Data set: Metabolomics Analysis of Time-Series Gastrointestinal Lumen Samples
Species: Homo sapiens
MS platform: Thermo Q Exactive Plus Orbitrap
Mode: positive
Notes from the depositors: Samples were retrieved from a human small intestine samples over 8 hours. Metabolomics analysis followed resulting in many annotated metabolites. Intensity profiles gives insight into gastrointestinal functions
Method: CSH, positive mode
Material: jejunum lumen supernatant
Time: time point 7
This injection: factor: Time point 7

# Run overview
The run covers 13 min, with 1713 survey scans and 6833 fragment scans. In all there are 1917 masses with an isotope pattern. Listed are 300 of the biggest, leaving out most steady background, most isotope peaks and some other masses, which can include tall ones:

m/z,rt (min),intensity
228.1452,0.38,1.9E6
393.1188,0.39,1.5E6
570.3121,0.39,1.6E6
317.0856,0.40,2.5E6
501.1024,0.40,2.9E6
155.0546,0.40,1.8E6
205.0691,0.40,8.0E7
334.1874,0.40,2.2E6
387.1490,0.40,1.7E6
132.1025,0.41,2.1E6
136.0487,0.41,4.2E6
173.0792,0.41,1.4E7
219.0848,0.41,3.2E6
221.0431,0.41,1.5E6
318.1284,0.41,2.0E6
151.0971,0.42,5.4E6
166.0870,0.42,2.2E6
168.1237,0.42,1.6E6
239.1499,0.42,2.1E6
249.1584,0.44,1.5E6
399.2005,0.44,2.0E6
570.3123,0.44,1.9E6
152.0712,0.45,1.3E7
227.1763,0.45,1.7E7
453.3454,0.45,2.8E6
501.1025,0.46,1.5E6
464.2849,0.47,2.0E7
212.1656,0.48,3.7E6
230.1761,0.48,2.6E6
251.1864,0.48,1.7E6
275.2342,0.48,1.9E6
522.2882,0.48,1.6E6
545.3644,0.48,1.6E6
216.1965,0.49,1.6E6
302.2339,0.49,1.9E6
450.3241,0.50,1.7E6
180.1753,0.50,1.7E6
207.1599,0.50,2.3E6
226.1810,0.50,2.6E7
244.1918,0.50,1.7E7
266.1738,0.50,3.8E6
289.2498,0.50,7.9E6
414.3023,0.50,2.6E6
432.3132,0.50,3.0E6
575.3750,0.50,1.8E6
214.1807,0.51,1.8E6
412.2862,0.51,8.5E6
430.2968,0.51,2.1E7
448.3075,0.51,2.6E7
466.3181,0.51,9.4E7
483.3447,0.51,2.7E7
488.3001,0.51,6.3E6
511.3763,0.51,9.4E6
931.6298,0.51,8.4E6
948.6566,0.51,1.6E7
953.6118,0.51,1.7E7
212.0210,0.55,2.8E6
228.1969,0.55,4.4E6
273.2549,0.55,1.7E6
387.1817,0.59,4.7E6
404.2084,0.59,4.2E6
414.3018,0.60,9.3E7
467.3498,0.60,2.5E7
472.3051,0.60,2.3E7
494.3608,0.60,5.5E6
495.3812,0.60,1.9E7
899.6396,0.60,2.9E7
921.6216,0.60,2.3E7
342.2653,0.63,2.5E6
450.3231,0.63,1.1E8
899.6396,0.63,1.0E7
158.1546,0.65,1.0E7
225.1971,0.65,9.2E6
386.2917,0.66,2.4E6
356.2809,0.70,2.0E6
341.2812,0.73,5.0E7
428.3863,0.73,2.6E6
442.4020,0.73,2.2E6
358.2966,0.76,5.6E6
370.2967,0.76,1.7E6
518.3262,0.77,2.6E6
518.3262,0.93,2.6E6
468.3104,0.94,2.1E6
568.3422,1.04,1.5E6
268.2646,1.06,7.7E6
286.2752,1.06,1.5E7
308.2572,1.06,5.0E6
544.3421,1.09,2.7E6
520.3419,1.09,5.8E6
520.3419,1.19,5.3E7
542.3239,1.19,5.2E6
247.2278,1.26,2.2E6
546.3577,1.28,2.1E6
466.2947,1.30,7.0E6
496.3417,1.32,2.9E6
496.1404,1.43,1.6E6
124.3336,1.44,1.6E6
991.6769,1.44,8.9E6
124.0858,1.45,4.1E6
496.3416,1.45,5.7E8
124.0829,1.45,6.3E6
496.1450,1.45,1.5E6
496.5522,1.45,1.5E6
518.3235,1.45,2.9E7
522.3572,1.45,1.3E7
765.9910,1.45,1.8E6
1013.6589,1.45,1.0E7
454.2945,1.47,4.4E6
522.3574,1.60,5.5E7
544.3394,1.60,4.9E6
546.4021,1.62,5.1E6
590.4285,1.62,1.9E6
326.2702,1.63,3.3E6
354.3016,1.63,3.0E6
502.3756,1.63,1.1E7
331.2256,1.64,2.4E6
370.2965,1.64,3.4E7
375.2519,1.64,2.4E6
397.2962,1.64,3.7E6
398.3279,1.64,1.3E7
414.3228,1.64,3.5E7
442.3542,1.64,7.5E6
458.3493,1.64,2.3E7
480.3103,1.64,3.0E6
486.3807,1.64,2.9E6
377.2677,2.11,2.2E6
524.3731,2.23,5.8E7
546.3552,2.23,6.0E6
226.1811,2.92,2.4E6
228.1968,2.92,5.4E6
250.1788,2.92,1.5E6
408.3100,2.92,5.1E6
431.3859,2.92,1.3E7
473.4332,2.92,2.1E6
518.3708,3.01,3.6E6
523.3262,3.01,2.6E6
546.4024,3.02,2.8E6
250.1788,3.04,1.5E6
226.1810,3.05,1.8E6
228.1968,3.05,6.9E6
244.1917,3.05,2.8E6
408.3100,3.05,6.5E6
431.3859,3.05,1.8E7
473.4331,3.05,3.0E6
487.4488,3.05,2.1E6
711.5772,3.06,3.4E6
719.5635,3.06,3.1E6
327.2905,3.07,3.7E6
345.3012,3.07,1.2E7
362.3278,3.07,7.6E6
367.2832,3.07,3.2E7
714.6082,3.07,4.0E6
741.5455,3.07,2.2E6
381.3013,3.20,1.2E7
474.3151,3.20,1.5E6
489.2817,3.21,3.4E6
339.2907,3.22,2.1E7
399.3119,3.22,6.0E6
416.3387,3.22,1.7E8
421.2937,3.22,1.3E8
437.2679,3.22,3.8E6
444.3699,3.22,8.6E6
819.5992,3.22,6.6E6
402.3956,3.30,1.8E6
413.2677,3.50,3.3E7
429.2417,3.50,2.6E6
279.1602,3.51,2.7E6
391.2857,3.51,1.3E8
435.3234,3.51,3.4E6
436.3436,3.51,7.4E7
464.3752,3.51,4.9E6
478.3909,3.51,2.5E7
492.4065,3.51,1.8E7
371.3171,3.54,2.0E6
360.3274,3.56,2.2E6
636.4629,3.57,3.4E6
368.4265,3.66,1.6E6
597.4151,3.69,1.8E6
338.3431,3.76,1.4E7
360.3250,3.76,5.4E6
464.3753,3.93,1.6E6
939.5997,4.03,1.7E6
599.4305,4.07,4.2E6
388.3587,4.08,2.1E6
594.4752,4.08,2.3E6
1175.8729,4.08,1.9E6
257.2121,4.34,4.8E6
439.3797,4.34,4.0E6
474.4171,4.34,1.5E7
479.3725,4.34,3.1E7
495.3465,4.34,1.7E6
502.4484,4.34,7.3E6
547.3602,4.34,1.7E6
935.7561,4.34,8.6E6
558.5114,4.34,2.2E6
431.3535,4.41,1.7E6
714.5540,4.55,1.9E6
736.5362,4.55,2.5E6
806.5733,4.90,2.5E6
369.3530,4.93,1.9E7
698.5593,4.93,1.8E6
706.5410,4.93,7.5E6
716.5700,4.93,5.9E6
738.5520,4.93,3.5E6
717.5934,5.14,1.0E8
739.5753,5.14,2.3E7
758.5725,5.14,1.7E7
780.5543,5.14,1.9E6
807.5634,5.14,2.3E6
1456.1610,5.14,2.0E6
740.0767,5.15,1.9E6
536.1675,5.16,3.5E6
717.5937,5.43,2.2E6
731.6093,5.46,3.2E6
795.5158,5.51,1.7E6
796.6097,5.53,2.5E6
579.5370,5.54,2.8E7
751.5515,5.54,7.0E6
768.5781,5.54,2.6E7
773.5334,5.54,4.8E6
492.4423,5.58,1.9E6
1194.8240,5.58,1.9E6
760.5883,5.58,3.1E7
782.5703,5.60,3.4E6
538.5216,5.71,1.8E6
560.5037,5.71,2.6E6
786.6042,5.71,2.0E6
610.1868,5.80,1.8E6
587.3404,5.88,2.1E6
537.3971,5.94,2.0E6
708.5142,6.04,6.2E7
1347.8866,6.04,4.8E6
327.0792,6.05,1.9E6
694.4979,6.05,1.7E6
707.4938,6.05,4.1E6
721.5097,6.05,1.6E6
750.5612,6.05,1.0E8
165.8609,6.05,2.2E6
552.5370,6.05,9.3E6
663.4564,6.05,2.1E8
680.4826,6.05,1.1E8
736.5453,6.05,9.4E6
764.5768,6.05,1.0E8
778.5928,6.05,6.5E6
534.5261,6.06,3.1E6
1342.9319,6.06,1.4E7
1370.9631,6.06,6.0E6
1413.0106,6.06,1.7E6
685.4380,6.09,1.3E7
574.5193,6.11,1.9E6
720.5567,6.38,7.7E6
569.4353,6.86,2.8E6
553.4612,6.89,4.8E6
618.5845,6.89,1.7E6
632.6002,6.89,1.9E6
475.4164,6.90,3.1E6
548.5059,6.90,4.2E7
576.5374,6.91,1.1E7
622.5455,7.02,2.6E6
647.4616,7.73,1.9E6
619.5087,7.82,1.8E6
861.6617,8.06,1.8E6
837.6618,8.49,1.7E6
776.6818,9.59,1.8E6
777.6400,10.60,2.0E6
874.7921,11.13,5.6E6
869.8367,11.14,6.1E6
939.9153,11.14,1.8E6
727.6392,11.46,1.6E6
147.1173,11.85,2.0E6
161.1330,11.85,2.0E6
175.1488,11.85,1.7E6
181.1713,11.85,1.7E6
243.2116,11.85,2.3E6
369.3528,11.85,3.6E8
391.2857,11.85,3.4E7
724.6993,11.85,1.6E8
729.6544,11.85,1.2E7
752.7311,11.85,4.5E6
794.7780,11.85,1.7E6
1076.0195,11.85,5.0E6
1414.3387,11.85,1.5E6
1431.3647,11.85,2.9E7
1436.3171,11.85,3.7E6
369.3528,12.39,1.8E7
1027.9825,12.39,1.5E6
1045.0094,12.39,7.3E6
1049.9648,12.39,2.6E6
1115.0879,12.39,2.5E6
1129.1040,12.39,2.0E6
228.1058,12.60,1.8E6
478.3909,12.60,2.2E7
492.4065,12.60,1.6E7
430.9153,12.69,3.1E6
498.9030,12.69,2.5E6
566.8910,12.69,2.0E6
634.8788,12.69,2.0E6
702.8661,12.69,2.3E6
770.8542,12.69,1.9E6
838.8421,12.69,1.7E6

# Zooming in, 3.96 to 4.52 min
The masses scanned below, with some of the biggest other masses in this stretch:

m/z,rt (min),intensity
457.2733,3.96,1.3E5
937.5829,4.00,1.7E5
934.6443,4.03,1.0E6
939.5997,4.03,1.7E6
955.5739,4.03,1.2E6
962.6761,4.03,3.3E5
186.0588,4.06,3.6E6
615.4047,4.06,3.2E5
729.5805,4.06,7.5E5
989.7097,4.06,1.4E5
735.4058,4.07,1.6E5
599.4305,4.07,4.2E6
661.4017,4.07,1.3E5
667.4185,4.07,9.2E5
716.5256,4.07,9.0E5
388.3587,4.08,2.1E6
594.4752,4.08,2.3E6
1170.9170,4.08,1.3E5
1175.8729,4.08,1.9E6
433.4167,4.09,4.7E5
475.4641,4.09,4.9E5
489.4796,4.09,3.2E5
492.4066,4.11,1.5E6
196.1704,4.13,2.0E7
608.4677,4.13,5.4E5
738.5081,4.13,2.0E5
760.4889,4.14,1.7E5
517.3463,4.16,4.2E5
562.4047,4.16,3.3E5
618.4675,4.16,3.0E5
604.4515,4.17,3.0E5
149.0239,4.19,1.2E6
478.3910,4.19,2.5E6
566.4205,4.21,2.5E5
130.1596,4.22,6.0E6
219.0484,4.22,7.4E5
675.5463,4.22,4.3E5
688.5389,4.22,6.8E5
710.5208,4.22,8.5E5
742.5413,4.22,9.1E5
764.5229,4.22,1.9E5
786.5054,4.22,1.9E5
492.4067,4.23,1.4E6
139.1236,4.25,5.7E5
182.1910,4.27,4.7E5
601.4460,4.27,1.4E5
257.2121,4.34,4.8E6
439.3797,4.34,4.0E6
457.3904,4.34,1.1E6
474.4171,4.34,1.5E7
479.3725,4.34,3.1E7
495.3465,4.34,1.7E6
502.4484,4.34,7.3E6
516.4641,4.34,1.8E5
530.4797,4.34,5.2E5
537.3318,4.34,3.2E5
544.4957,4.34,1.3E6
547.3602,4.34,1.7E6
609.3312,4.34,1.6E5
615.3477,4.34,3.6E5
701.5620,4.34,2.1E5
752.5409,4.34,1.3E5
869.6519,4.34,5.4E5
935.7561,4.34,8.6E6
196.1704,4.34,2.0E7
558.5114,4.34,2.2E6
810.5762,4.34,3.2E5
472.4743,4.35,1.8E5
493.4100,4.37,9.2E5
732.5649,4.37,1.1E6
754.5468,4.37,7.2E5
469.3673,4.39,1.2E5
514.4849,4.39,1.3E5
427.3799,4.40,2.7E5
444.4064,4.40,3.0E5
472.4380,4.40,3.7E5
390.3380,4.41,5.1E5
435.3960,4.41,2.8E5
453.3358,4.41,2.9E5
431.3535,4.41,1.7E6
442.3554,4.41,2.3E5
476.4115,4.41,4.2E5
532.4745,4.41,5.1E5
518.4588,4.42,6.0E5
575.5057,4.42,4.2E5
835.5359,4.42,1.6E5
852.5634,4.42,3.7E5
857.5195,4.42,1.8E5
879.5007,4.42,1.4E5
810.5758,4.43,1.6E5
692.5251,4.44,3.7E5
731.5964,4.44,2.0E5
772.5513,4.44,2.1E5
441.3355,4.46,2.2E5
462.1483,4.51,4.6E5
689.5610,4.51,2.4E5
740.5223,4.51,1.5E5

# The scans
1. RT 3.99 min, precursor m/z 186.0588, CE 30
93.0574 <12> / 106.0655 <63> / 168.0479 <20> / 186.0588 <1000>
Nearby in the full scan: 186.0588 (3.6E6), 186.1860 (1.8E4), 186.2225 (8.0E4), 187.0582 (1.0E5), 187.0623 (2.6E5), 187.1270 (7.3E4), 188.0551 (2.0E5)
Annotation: Best ion formula, uncertain: C8H12NO2S+. A better scan would help confirm this.
Fragment ions:
  186.0588 precursor
  168.0479 C8H10NOS+ (H2O lost)
  106.0655 C7H8N+ (CH4O2S lost)
  93.0574 C6H7N+•

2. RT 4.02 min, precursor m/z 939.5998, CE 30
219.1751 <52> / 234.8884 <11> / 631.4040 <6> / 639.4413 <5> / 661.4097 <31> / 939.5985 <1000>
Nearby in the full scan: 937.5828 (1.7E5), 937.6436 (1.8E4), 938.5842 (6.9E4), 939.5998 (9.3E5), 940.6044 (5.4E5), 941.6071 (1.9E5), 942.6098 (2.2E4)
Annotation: [M+Na]+ of C56H84O10, probably CC(C)(C)c1cc(CCC(=O)OCC(CO)(COC(=O)CCc2cc(C(C)(C)C)c(O)c(C(C)(C)C)c2)COC(=O)CCc2cc(C(C)(C)C)c(O)c(C(C)(C)C)c2)cc(C(C)(C)C)c1O.
Fragment ions:
  939.5985 precursor
  661.4097 C39H58NaO7+
  219.1751 C15H23O+
Candidates for C56H84O10 [M+Na]+, with the chance of each:
  CC(C)(C)c1cc(CCC(=O)OCC(CO)(COC(=O)CCc2cc(C(C)(C)C)c(O)c(C(C)(C)C)c2)COC(=O)CCc2cc(C(C)(C)C)c(O)c(C(C)(C)C)c2)cc(C(C)(C)C)c1O (0.72)
  other (0.28)

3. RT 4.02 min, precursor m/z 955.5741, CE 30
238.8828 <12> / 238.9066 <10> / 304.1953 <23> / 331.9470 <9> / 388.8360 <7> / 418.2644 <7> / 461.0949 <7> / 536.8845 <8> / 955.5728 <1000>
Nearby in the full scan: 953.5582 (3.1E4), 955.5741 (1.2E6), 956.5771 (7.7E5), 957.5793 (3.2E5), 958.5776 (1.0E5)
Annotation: Elutes with scan 2, and together they fit one molecule, C56H84O10, as [M+Na]+ there and [M+K]+ here. The ion is then C56H84KO10+.

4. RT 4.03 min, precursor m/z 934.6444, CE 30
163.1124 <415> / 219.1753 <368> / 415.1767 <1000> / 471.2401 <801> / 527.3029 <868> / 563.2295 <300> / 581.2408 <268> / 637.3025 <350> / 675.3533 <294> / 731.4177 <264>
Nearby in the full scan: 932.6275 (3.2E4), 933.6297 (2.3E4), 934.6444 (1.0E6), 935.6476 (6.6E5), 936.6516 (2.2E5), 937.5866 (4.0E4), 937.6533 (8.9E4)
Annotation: Elutes with scan 2, and together they fit one molecule, C56H84O10, as [M+Na]+ there and [M+NH4]+ here. [M+NH4]+ of C56H84O10, probably CC(C)(C)c1cc(CCC(=O)OCC(CO)(COC(=O)CCc2cc(C(C)(C)C)c(O)c(C(C)(C)C)c2)COC(=O)CCc2cc(C(C)(C)C)c(O)c(C(C)(C)C)c2)cc(C(C)(C)C)c1O.
Fragment ions:
  637.3025 C36H45O10+
  581.2408 C32H37O10+
  527.3029 C31H43O7+
  471.2401 C27H35O7+
  415.1767 C23H27O7+
  219.1753 C15H23O+
  163.1124 C11H15O+
Candidates for C56H84O10 [M+NH4]+, with the chance of each:
  CC(C)(C)c1cc(CCC(=O)OCC(CO)(COC(=O)CCc2cc(C(C)(C)C)c(O)c(C(C)(C)C)c2)COC(=O)CCc2cc(C(C)(C)C)c(O)c(C(C)(C)C)c2)cc(C(C)(C)C)c1O (0.75)
  other (0.25)

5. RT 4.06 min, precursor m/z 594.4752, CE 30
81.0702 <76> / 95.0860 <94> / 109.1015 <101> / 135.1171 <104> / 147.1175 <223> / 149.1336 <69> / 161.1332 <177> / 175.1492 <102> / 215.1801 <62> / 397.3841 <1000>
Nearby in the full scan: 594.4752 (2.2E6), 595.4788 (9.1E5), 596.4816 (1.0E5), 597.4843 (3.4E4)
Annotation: Likely Daucosterol, CCC(CCC(C)C1CCC2C3CC=C4CC(OC5OC(CO)C(O)C(O)C5O)CCC4(C)C3CCC12C)C(C)C or a close isomer (C35H60O6, [M+NH4]+). Class: Steroids and steroid derivatives.
Fragment ions:
  397.3841 C29H49+ (C6H15NO6 lost)
  215.1801 C16H23+
  175.1492 C13H19+
  161.1332 C12H17+
  149.1336 C11H17+
  147.1175 C11H15+
  135.1171 C10H15+
  109.1015 C8H13+
  95.0860 C7H11+
  81.0702 C6H9+
Candidates for C35H60O6 [M+NH4]+, with the chance of each:
  Daucosterol, CCC(CCC(C)C1CCC2C3CC=C4CC(OC5OC(CO)C(O)C(O)C5O)CCC4(C)C3CCC12C)C(C)C (0.45)
  CCC(CCC(C)C1CCC2C3CC=C4CC(OC5C(O)C(O)OC(CO)C5O)CCC4(C)C3CCC12C)C(C)C (0.05)
  CCC(CCC(C)C1CCC2(C)C3CC=C4CC(OC5OC(CO)C(O)C(O)C5O)CCC4C3CCC12C)C(C)C (0.04)
  other (0.46)

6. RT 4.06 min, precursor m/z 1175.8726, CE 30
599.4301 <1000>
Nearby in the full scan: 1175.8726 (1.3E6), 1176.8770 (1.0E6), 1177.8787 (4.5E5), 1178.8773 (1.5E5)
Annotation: Appears at about the same time as scan 5, and together they fit one molecule, C35H60O6, as [M+NH4]+ there and [2M+Na]+ here. That would make the ion C70H120NaO12+.

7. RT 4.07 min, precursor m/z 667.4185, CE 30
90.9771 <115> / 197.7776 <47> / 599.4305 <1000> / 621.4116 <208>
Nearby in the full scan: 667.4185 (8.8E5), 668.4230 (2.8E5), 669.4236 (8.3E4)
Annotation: Mass differences fit CH2O2 to 621.4116. Candidate ion formulas, none certain: C31H65NaO11P+ 0.41.

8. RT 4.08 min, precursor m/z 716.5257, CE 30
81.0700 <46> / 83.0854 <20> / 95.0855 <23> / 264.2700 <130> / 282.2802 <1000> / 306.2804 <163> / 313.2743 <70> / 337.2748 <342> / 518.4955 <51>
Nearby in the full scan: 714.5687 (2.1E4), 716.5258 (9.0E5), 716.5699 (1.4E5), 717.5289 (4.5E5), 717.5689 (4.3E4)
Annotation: Best ion formula, uncertain: C39H75NO8P+.
Fragment ions:
  518.4955 C34H64NO2+ (C5H11O6P lost)
  337.2748 C21H37O3+
  313.2743 C19H37O3+
  306.2804 C20H36NO+
  282.2802 C18H36NO+
  264.2700 C18H34N+
  81.0700 C6H9+
Candidates for C39H74NO8P [M+H]+, with the chance of each:
  CCCCCC=CCC=CCCCCCCCC(=O)OCC(O)COP(=O)(O)OCCNC(=O)CCCCCCCCCCCCCCC (0.17)
  other (0.83)

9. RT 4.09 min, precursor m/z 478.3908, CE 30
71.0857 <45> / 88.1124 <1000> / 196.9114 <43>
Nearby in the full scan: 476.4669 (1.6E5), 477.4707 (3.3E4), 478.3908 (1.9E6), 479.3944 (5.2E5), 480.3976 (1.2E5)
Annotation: Best ion formula, uncertain: C29H52NO4+.
Fragment ions:
  88.1124 C5H14N+
  71.0857 C5H11+

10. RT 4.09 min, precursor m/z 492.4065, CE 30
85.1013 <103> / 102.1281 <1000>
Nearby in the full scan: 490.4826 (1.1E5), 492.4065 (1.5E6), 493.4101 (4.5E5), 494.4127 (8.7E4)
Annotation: Best ion formula, uncertain: C30H54NO4+.
Fragment ions:
  102.1281 C6H16N+
  85.1013 C6H13+

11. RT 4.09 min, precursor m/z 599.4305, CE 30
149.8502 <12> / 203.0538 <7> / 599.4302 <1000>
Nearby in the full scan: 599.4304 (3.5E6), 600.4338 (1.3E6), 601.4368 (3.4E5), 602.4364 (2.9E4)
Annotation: Appears at about the same time as scan 5, and together they fit one molecule, C35H60O6, as [M+NH4]+ there and [M+Na]+ here. That would make the ion C35H60NaO6+.

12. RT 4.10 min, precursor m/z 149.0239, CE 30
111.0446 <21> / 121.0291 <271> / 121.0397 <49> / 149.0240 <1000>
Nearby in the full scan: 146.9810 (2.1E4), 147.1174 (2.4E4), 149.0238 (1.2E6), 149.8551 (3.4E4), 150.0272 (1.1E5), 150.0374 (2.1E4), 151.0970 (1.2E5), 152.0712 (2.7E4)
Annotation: The ion is C8H5O3+. May be an in-source fragment.
Fragment ions:
  149.0240 precursor
  121.0291 C7H5O2+ (CO lost)

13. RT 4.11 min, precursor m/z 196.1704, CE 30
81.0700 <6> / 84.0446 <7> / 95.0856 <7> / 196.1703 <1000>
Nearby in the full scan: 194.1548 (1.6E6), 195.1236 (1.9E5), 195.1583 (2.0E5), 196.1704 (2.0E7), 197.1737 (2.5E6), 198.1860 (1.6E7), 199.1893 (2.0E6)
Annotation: The ion is C12H22NO+.
Fragment ions:
  196.1703 precursor
  95.0856 C7H11+ (C5H11NO lost)
  84.0446 C4H6NO+ (C8H16 lost)
  81.0700 C6H9+ (C6H13NO lost)

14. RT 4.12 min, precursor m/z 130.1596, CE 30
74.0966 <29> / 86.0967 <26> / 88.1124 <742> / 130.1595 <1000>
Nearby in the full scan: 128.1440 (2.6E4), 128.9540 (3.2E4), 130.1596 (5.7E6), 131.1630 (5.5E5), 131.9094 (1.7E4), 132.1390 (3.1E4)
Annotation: The ion is C8H20N+. Class: Organonitrogen compounds.
Fragment ions:
  130.1595 precursor
  88.1124 C5H14N+ (C3H6 lost)

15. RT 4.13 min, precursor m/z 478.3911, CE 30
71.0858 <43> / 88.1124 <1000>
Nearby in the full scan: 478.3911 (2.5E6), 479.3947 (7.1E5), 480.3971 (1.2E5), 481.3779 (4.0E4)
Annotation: The ion is C29H52NO4+. Class: Steroids and steroid derivatives.
Fragment ions:
  88.1124 C5H14N+
  71.0858 C5H11+

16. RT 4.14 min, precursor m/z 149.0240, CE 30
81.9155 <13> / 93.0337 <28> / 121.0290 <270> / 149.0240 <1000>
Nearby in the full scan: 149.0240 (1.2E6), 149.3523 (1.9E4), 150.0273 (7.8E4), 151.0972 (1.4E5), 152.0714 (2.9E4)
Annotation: The ion is C8H5O3+. May be an in-source fragment.
Fragment ions:
  149.0240 precursor
  121.0290 C7H5O2+ (CO lost)
  93.0337 C6H5O+ (C2O2 lost)

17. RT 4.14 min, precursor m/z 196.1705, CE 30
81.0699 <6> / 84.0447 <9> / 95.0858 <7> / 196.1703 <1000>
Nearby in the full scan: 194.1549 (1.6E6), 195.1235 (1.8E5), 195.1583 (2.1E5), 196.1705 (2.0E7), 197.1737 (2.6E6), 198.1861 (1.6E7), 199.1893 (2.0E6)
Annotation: The ion is C12H22NO+.
Fragment ions:
  196.1703 precursor
  95.0858 C7H11+ (C5H11NO lost)
  84.0447 C4H6NO+ (C8H16 lost)
  81.0699 C6H9+ (C6H13NO lost)

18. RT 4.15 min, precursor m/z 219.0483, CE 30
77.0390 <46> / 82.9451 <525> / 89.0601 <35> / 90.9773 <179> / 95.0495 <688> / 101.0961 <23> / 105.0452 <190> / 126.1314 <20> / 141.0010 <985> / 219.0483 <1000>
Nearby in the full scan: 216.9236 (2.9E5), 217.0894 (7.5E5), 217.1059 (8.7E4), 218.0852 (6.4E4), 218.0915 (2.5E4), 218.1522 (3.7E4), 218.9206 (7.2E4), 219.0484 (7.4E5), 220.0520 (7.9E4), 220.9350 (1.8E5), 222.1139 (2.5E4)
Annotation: C12H10O2S, seen as [M+H]+; assigned to Diphenylsulfone, O=S(=O)(c1ccccc1)c1ccccc1.
Fragment ions:
  219.0483 precursor
  141.0010 C6H5O2S+ (C6H6 lost)
  95.0495 C6H7O+ (C6H4OS lost)
  77.0390 C6H5+ phenyl
Candidates for C12H10O2S [M+H]+, with the chance of each:
  Diphenylsulfone, O=S(=O)(c1ccccc1)c1ccccc1 (0.91)
  other (0.09)

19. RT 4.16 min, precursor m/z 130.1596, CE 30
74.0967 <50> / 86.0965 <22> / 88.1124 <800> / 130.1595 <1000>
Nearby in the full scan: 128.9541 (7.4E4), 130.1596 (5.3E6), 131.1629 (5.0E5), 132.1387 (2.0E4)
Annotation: The ion is C8H20N+. Class: Organonitrogen compounds.
Fragment ions:
  130.1595 precursor
  88.1124 C5H14N+ (C3H6 lost)
  74.0967 C4H12N+ (C4H8 lost)

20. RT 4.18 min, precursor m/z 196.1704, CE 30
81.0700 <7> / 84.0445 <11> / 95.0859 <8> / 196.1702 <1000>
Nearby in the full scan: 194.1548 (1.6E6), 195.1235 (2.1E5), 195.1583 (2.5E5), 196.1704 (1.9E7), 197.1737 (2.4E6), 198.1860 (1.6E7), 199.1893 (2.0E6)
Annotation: The ion is C12H22NO+.
Fragment ions:
  196.1702 precursor
  95.0859 C7H11+ (C5H11NO lost)
  84.0445 C4H6NO+ (C8H16 lost)
  81.0700 C6H9+ (C6H13NO lost)

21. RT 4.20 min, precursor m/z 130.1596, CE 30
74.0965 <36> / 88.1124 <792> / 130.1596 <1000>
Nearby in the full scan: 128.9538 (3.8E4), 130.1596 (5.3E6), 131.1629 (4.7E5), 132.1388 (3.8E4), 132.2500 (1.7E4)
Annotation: The ion is C8H20N+. Class: Organonitrogen compounds.
Fragment ions:
  130.1596 precursor
  88.1124 C5H14N+ (C3H6 lost)
  74.0965 C4H12N+ (C4H8 lost)

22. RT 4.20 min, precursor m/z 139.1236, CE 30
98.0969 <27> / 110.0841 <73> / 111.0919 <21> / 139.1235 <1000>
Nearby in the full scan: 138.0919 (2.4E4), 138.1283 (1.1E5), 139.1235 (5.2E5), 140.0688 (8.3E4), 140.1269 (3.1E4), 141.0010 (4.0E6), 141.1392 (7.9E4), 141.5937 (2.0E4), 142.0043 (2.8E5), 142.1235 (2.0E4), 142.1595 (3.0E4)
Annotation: The ion is C8H15N2+.
Fragment ions:
  139.1235 precursor
  111.0919 C6H11N2+ (C2H4 lost)
  98.0969 C6H12N+ (C2H3N lost)

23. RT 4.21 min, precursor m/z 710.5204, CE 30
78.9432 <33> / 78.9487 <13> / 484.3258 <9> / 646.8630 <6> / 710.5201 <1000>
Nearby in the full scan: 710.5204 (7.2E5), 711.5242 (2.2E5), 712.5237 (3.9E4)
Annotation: The ion is C38H73NNaO9+. Another ion of the same compound would help confirm this.

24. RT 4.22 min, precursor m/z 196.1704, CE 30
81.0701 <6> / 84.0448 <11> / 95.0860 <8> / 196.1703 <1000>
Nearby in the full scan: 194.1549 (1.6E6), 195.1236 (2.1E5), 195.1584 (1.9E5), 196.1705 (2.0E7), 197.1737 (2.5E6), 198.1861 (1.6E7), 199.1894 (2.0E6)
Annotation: The ion is C12H22NO+.
Fragment ions:
  196.1703 precursor
  95.0860 C7H11+ (C5H11NO lost)
  84.0448 C4H6NO+ (C8H16 lost)
  81.0701 C6H9+ (C6H13NO lost)

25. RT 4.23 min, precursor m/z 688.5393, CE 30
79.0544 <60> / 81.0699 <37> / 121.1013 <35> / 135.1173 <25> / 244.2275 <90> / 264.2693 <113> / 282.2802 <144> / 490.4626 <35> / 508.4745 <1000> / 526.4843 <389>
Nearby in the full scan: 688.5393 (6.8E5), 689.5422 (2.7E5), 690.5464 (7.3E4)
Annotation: Tentatively the lipid HexCer 32:1;O3 (C38H73NO9, [M+H]+).
Fragment ions:
  526.4843 C32H64NO4+ (C6H10O5 lost)
  508.4745 C32H62NO3+ (C6H12O6 lost)
  282.2802 C18H36NO+
  264.2693 C18H34N+
  244.2275 C14H30NO2+
  79.0544 C6H7+

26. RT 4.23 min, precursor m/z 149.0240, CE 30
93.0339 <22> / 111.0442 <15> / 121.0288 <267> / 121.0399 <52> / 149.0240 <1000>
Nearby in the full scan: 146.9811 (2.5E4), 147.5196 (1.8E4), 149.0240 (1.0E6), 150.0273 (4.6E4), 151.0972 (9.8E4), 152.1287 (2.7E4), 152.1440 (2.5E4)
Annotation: The ion is C8H5O3+. May be an in-source fragment.
Fragment ions:
  149.0240 precursor
  121.0288 C7H5O2+ (CO lost)
  93.0339 C6H5O+ (C2O2 lost)

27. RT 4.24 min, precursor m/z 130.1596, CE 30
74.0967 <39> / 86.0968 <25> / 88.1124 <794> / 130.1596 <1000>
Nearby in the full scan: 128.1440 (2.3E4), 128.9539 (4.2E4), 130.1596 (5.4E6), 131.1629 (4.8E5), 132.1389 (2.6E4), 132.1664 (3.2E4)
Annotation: The ion is C8H20N+. Class: Organonitrogen compounds.
Fragment ions:
  130.1596 precursor
  88.1124 C5H14N+ (C3H6 lost)
  74.0967 C4H12N+ (C4H8 lost)

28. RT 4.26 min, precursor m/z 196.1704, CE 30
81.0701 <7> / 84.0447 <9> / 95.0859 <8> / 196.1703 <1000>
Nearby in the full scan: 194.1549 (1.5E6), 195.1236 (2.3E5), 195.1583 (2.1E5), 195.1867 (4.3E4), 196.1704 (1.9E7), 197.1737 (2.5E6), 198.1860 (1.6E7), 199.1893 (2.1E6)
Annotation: The ion is C12H22NO+.
Fragment ions:
  196.1703 precursor
  95.0859 C7H11+ (C5H11NO lost)
  84.0447 C4H6NO+ (C8H16 lost)
  81.0701 C6H9+ (C6H13NO lost)

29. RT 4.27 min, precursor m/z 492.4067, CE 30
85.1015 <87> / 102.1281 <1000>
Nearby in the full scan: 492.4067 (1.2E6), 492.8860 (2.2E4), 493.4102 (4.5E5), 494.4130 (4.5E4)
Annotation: Best ion formula, uncertain: C30H54NO4+.
Fragment ions:
  85.1015 C6H13+

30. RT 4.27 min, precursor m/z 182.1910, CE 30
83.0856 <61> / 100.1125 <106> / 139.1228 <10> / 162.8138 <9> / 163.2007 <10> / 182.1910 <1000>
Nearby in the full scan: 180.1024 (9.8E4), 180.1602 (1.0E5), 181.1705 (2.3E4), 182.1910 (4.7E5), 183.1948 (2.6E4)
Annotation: The ion is C12H24N+.
Fragment ions:
  182.1910 precursor
  100.1125 C6H14N+ (C6H10 lost)
  83.0856 C6H11+ (C6H13N lost)

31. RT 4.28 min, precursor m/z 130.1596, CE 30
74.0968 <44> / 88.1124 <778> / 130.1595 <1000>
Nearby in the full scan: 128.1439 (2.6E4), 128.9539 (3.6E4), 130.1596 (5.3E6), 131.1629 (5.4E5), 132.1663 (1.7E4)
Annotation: The ion is C8H20N+. Class: Organonitrogen compounds.
Fragment ions:
  130.1595 precursor
  88.1124 C5H14N+ (C3H6 lost)
  74.0968 C4H12N+ (C4H8 lost)

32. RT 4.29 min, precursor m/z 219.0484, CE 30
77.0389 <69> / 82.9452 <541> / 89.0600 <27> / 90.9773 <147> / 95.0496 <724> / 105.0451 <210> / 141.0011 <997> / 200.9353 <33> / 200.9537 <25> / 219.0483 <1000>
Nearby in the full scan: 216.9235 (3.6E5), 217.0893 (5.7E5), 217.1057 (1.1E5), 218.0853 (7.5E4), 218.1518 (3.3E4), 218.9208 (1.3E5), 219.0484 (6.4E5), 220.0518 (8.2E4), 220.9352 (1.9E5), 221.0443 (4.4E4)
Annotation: C12H10O2S, seen as [M+H]+; assigned to Diphenylsulfone, O=S(=O)(c1ccccc1)c1ccccc1. Class: Benzene and substituted derivatives.
Fragment ions:
  219.0483 precursor
  141.0011 C6H5O2S+ (C6H6 lost)
  95.0496 C6H7O+ (C6H4OS lost)
  77.0389 C6H5+ phenyl
Candidates for C12H10O2S [M+H]+, with the chance of each:
  Diphenylsulfone, O=S(=O)(c1ccccc1)c1ccccc1 (0.91)
  other (0.09)

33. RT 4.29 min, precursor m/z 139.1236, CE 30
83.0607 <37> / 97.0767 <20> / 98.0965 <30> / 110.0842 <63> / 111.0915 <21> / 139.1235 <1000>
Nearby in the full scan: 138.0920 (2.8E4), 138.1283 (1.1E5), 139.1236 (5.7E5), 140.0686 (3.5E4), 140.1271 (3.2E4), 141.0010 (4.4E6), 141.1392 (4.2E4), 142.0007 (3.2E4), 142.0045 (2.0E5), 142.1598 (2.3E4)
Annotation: The ion is C8H15N2+.
Fragment ions:
  139.1235 precursor
  111.0915 C6H11N2+ (C2H4 lost)
  98.0965 C6H12N+ (C2H3N lost)
  97.0767 C5H9N2+ (C3H6 lost)
  83.0607 C4H7N2+ (C4H8 lost)

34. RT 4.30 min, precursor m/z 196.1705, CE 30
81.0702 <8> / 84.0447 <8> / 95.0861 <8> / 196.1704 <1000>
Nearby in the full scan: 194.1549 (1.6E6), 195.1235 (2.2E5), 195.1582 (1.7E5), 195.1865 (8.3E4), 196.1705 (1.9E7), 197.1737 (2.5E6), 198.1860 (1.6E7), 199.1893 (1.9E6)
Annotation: The ion is C12H22NO+.
Fragment ions:
  196.1704 precursor
  95.0861 C7H11+ (C5H11NO lost)
  84.0447 C4H6NO+ (C8H16 lost)
  81.0702 C6H9+ (C6H13NO lost)

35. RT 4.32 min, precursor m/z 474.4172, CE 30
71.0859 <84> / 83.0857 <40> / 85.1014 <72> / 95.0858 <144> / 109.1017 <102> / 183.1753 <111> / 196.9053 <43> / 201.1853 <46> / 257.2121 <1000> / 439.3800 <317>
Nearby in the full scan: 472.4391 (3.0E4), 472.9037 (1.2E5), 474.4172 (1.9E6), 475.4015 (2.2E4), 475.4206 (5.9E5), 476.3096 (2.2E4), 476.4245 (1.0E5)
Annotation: diacylglycerol; DG 12:0_12:0; C27H52O5; [M+NH4]+.
Fragment ions:
  439.3800 C27H51O4+ (H2O + NH3 lost)
  257.2121 C15H29O3+
  201.1853 C12H25O2+
  183.1753 C12H23O+
  109.1017 C8H13+
  95.0858 C7H11+
  85.1014 C6H13+
  83.0857 C6H11+
  71.0859 C5H11+

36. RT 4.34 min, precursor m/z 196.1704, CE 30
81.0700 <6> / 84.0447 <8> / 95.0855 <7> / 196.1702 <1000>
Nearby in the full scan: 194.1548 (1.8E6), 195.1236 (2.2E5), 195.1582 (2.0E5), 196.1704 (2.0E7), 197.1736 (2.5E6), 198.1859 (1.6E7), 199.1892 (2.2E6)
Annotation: The ion is C12H22NO+.
Fragment ions:
  196.1702 precursor
  95.0855 C7H11+ (C5H11NO lost)
  84.0447 C4H6NO+ (C8H16 lost)
  81.0700 C6H9+ (C6H13NO lost)

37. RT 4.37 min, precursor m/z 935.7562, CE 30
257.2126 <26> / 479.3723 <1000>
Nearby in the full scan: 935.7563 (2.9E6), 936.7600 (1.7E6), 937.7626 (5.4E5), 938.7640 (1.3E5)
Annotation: Comes out with scan 35, and together they fit one molecule, C27H52O5, as [M+NH4]+ there and [2M+Na]+ here. So this ion is probably C54H104NaO10+.
Fragment ions:
  479.3723 C27H52NaO5+

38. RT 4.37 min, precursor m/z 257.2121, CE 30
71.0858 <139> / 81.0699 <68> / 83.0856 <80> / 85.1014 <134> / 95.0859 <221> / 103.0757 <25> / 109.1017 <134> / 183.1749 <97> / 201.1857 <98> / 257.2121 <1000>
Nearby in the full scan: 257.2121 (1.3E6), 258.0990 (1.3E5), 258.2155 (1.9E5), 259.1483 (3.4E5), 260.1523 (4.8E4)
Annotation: Elutes with scan 35, which has this ion among its fragments, so it may be a piece formed before the scan. From this scan alone: The ion is C15H29O3+. Class: Glycerolipids.
Fragment ions:
  257.2121 precursor
  201.1857 C12H25O2+ (C3H4O lost)
  183.1749 C12H23O+ (C3H6O2 lost)
  109.1017 C8H13+ (C7H16O3 lost)
  103.0757 C5H11O2+ (C10H18O lost)
  95.0859 C7H11+ (C8H18O3 lost)
  85.1014 C6H13+ (C9H16O3 lost)
  83.0856 C6H11+ (C9H18O3 lost)
  81.0699 C6H9+ (C9H20O3 lost)
  71.0858 C5H11+ (C10H18O3 lost)

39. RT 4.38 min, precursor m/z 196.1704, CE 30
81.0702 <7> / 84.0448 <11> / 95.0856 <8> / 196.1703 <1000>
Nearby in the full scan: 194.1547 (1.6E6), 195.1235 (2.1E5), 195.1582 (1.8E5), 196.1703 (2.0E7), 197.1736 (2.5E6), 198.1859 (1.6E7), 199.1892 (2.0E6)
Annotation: The ion is C12H22NO+.
Fragment ions:
  196.1703 precursor
  95.0856 C7H11+ (C5H11NO lost)
  84.0448 C4H6NO+ (C8H16 lost)
  81.0702 C6H9+ (C6H13NO lost)

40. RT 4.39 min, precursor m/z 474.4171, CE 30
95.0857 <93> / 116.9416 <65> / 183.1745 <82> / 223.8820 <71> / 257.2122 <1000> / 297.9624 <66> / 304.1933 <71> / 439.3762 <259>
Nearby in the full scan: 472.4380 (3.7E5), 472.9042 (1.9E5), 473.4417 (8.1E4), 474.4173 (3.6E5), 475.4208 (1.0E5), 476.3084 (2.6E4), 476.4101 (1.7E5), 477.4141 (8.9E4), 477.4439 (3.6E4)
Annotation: Likely formula C27H52O5 ([M+NH4]+, ion C27H56NO5+). Class: Glycerolipids.
Fragment ions:
  257.2122 C15H29O3+
  183.1745 C12H23O+
  95.0857 C7H11+

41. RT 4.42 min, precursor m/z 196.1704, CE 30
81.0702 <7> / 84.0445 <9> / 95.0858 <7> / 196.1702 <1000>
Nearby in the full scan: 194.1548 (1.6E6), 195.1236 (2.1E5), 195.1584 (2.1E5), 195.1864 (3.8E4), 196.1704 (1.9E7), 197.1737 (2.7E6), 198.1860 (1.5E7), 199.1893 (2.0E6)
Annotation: The ion is C12H22NO+.
Fragment ions:
  196.1702 precursor
  95.0858 C7H11+ (C5H11NO lost)
  84.0445 C4H6NO+ (C8H16 lost)
  81.0702 C6H9+ (C6H13NO lost)

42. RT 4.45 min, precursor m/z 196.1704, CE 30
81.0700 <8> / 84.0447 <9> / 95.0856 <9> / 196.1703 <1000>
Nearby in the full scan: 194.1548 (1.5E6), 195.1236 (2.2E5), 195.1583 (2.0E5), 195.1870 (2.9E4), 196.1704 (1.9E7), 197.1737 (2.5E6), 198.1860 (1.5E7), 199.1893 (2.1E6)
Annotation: The ion is C12H22NO+.
Fragment ions:
  196.1703 precursor
  95.0856 C7H11+ (C5H11NO lost)
  84.0447 C4H6NO+ (C8H16 lost)
  81.0700 C6H9+ (C6H13NO lost)

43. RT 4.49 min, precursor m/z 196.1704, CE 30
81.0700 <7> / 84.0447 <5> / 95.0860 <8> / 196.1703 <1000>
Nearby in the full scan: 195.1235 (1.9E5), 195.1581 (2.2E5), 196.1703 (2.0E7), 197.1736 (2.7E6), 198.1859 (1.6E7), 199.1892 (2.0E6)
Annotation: The ion is C12H22NO+.
Fragment ions:
  196.1703 precursor
  95.0860 C7H11+ (C5H11NO lost)
  84.0447 C4H6NO+ (C8H16 lost)
  81.0700 C6H9+ (C6H13NO lost)

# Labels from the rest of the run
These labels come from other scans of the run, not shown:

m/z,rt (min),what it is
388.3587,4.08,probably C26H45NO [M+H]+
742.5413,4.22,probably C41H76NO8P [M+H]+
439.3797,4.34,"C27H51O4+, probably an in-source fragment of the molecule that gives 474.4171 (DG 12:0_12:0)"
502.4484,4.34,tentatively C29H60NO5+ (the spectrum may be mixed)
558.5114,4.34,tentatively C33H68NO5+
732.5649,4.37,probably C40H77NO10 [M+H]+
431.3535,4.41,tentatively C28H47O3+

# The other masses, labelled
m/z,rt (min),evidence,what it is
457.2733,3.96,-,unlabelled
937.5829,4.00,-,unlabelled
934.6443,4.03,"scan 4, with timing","probably [M+NH4]+ of the molecule that gives 939.5997 (C56H84O10), usually a lab contaminant"
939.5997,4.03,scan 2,"likely CC(C)(C)c1cc(CCC(=O)OCC(CO)(COC(=O)CCc2cc(C(C)(C)C)c(O)c(C(C)(C)C)c2)COC(=O)CCc2cc(C(C)(C)C)c(O)c(C(C)(C)C)c2)cc(C(C)(C)C)c1O, C56H84O10 [M+Na]+, usually a lab contaminant"
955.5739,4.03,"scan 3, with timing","probably [M+K]+ of the molecule that gives 939.5997 (C56H84O10), usually a lab contaminant"
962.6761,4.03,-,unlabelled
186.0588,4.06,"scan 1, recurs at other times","tentatively C8H12NO2S+ (perhaps background, or a peak's tail)"
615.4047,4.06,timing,probably [M+K]+ of the molecule that gives 594.4752 (likely Daucosterol or an isomer)
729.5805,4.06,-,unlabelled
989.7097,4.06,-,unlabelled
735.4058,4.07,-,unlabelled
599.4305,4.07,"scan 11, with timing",probably [M+Na]+ of the molecule that gives 594.4752 (likely Daucosterol or an isomer)
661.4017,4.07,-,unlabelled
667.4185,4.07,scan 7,unlabelled
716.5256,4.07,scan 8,tentatively C39H75NO8P+
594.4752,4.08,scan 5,"likely Daucosterol or an isomer, C35H60O6 [M+NH4]+"
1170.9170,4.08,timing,probably [2M+NH4]+ of the molecule that gives 594.4752 (likely Daucosterol or an isomer)
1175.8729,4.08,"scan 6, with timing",probably [2M+Na]+ of the molecule that gives 594.4752 (likely Daucosterol or an isomer)
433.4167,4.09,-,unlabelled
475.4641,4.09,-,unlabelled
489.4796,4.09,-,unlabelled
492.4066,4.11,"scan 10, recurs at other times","tentatively C30H54NO4+ (perhaps background, or a peak's tail)"
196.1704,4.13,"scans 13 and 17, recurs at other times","C12H22NO+ (perhaps background, or a peak's tail)"
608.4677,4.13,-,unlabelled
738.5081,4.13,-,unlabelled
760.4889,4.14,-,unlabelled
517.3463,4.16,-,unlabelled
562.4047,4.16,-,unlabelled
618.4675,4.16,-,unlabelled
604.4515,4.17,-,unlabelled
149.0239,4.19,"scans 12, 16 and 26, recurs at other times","C8H5O3+ (perhaps background, or a peak's tail)"
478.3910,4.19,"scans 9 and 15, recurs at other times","tentatively C29H52NO4+ (perhaps background, or a peak's tail)"
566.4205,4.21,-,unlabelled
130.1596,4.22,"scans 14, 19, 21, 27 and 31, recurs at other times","C8H20N+ (perhaps background, or a peak's tail)"
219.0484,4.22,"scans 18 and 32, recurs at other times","Diphenylsulfone, C12H10O2S [M+H]+, usually a lab contaminant (perhaps background, or a peak's tail)"
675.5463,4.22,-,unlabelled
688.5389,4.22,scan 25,"tentatively HexCer 32:1;O3, C38H73NO9 [M+H]+"
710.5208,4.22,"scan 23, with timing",probably [M+Na]+ of the molecule that gives 688.5389 (tentatively HexCer 32:1;O3)
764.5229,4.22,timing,probably [M+Na]+ of the molecule that gives 742.5413 (C41H76NO8P)
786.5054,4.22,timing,probably [M+2Na-H]+ of the molecule that gives 742.5413 (C41H76NO8P)
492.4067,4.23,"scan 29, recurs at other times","tentatively C30H54NO4+ (perhaps background, or a peak's tail)"
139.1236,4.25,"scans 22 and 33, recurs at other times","C8H15N2+ (perhaps background, or a peak's tail)"
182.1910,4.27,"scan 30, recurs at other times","C12H24N+ (perhaps background, or a peak's tail)"
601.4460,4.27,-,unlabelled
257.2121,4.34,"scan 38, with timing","C15H29O3+, probably an in-source fragment of the molecule that gives 474.4171 (DG 12:0_12:0)"
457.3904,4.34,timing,probably [M+H]+ of the molecule that gives 474.4171 (DG 12:0_12:0)
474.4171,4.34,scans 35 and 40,"DG 12:0_12:0, C27H52O5 [M+NH4]+"
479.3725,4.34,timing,probably [M+Na]+ of the molecule that gives 474.4171 (DG 12:0_12:0)
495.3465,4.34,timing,probably [M+K]+ of the molecule that gives 474.4171 (DG 12:0_12:0)
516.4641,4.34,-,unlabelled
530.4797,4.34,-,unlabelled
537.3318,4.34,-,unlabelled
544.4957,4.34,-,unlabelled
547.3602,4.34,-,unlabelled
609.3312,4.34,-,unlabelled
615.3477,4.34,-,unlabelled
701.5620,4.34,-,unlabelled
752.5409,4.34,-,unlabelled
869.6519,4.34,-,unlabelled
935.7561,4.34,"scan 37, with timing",probably [2M+Na]+ of the molecule that gives 474.4171 (DG 12:0_12:0)
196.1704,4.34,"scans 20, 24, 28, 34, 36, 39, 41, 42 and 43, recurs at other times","C12H22NO+ (perhaps background, or a peak's tail)"
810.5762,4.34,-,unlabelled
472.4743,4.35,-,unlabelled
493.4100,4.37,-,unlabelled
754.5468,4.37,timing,probably [M+Na]+ of the molecule that gives 732.5649 (C40H77NO10)
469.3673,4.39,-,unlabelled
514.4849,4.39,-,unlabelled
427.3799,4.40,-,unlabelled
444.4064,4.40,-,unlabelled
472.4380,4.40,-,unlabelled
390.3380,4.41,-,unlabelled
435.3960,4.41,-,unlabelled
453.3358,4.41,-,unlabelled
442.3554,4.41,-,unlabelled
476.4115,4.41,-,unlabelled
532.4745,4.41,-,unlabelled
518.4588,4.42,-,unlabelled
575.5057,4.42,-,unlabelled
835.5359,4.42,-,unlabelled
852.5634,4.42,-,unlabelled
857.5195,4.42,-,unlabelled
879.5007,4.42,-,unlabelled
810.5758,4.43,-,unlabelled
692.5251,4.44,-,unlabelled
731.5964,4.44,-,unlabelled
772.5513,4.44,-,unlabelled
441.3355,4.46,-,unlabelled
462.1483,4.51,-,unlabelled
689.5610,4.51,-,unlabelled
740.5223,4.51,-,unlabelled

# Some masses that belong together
- At 4.03 min, 3 masses probably come from one molecule, likely CC(C)(C)c1cc(CCC(=O)OCC(CO)(COC(=O)CCc2cc(C(C)(C)C)c(O)c(C(C)(C)C)c2)COC(=O)CCc2cc(C(C)(C)C)c(O)c(C(C)(C)C)c2)cc(C(C)(C)C)c1O (C56H84O10), usually a lab contaminant: 939.5997 [M+Na]+, 934.6443 [M+NH4]+ and 955.5739 [M+K]+.
- At 4.08 min, 5 masses probably come from one molecule, likely Daucosterol or an isomer (C35H60O6): 594.4752 [M+NH4]+, 599.4305 [M+Na]+, 615.4047 [M+K]+, 1175.8729 [2M+Na]+ and 1170.9170 [2M+NH4]+.
- At 4.22 min, 2 masses probably come from one molecule, tentatively HexCer 32:1;O3 (C38H73NO9): 688.5389 [M+H]+ and 710.5208 [M+Na]+.
- At 4.22 min, 3 masses probably come from one molecule, C41H76NO8P: 742.5413 [M+H]+, 764.5229 [M+Na]+ and 786.5054 [M+2Na-H]+.
- At 4.34 min, 7 masses probably come from one molecule, DG 12:0_12:0 (C27H52O5): 474.4171 [M+NH4]+, 457.3904 [M+H]+, 479.3725 [M+Na]+, 495.3465 [M+K]+, 935.7561 [2M+Na]+, 257.2121 fragment and 439.3797 fragment.
- At 4.37 min, 2 masses probably come from one molecule, C40H77NO10: 732.5649 [M+H]+ and 754.5468 [M+Na]+.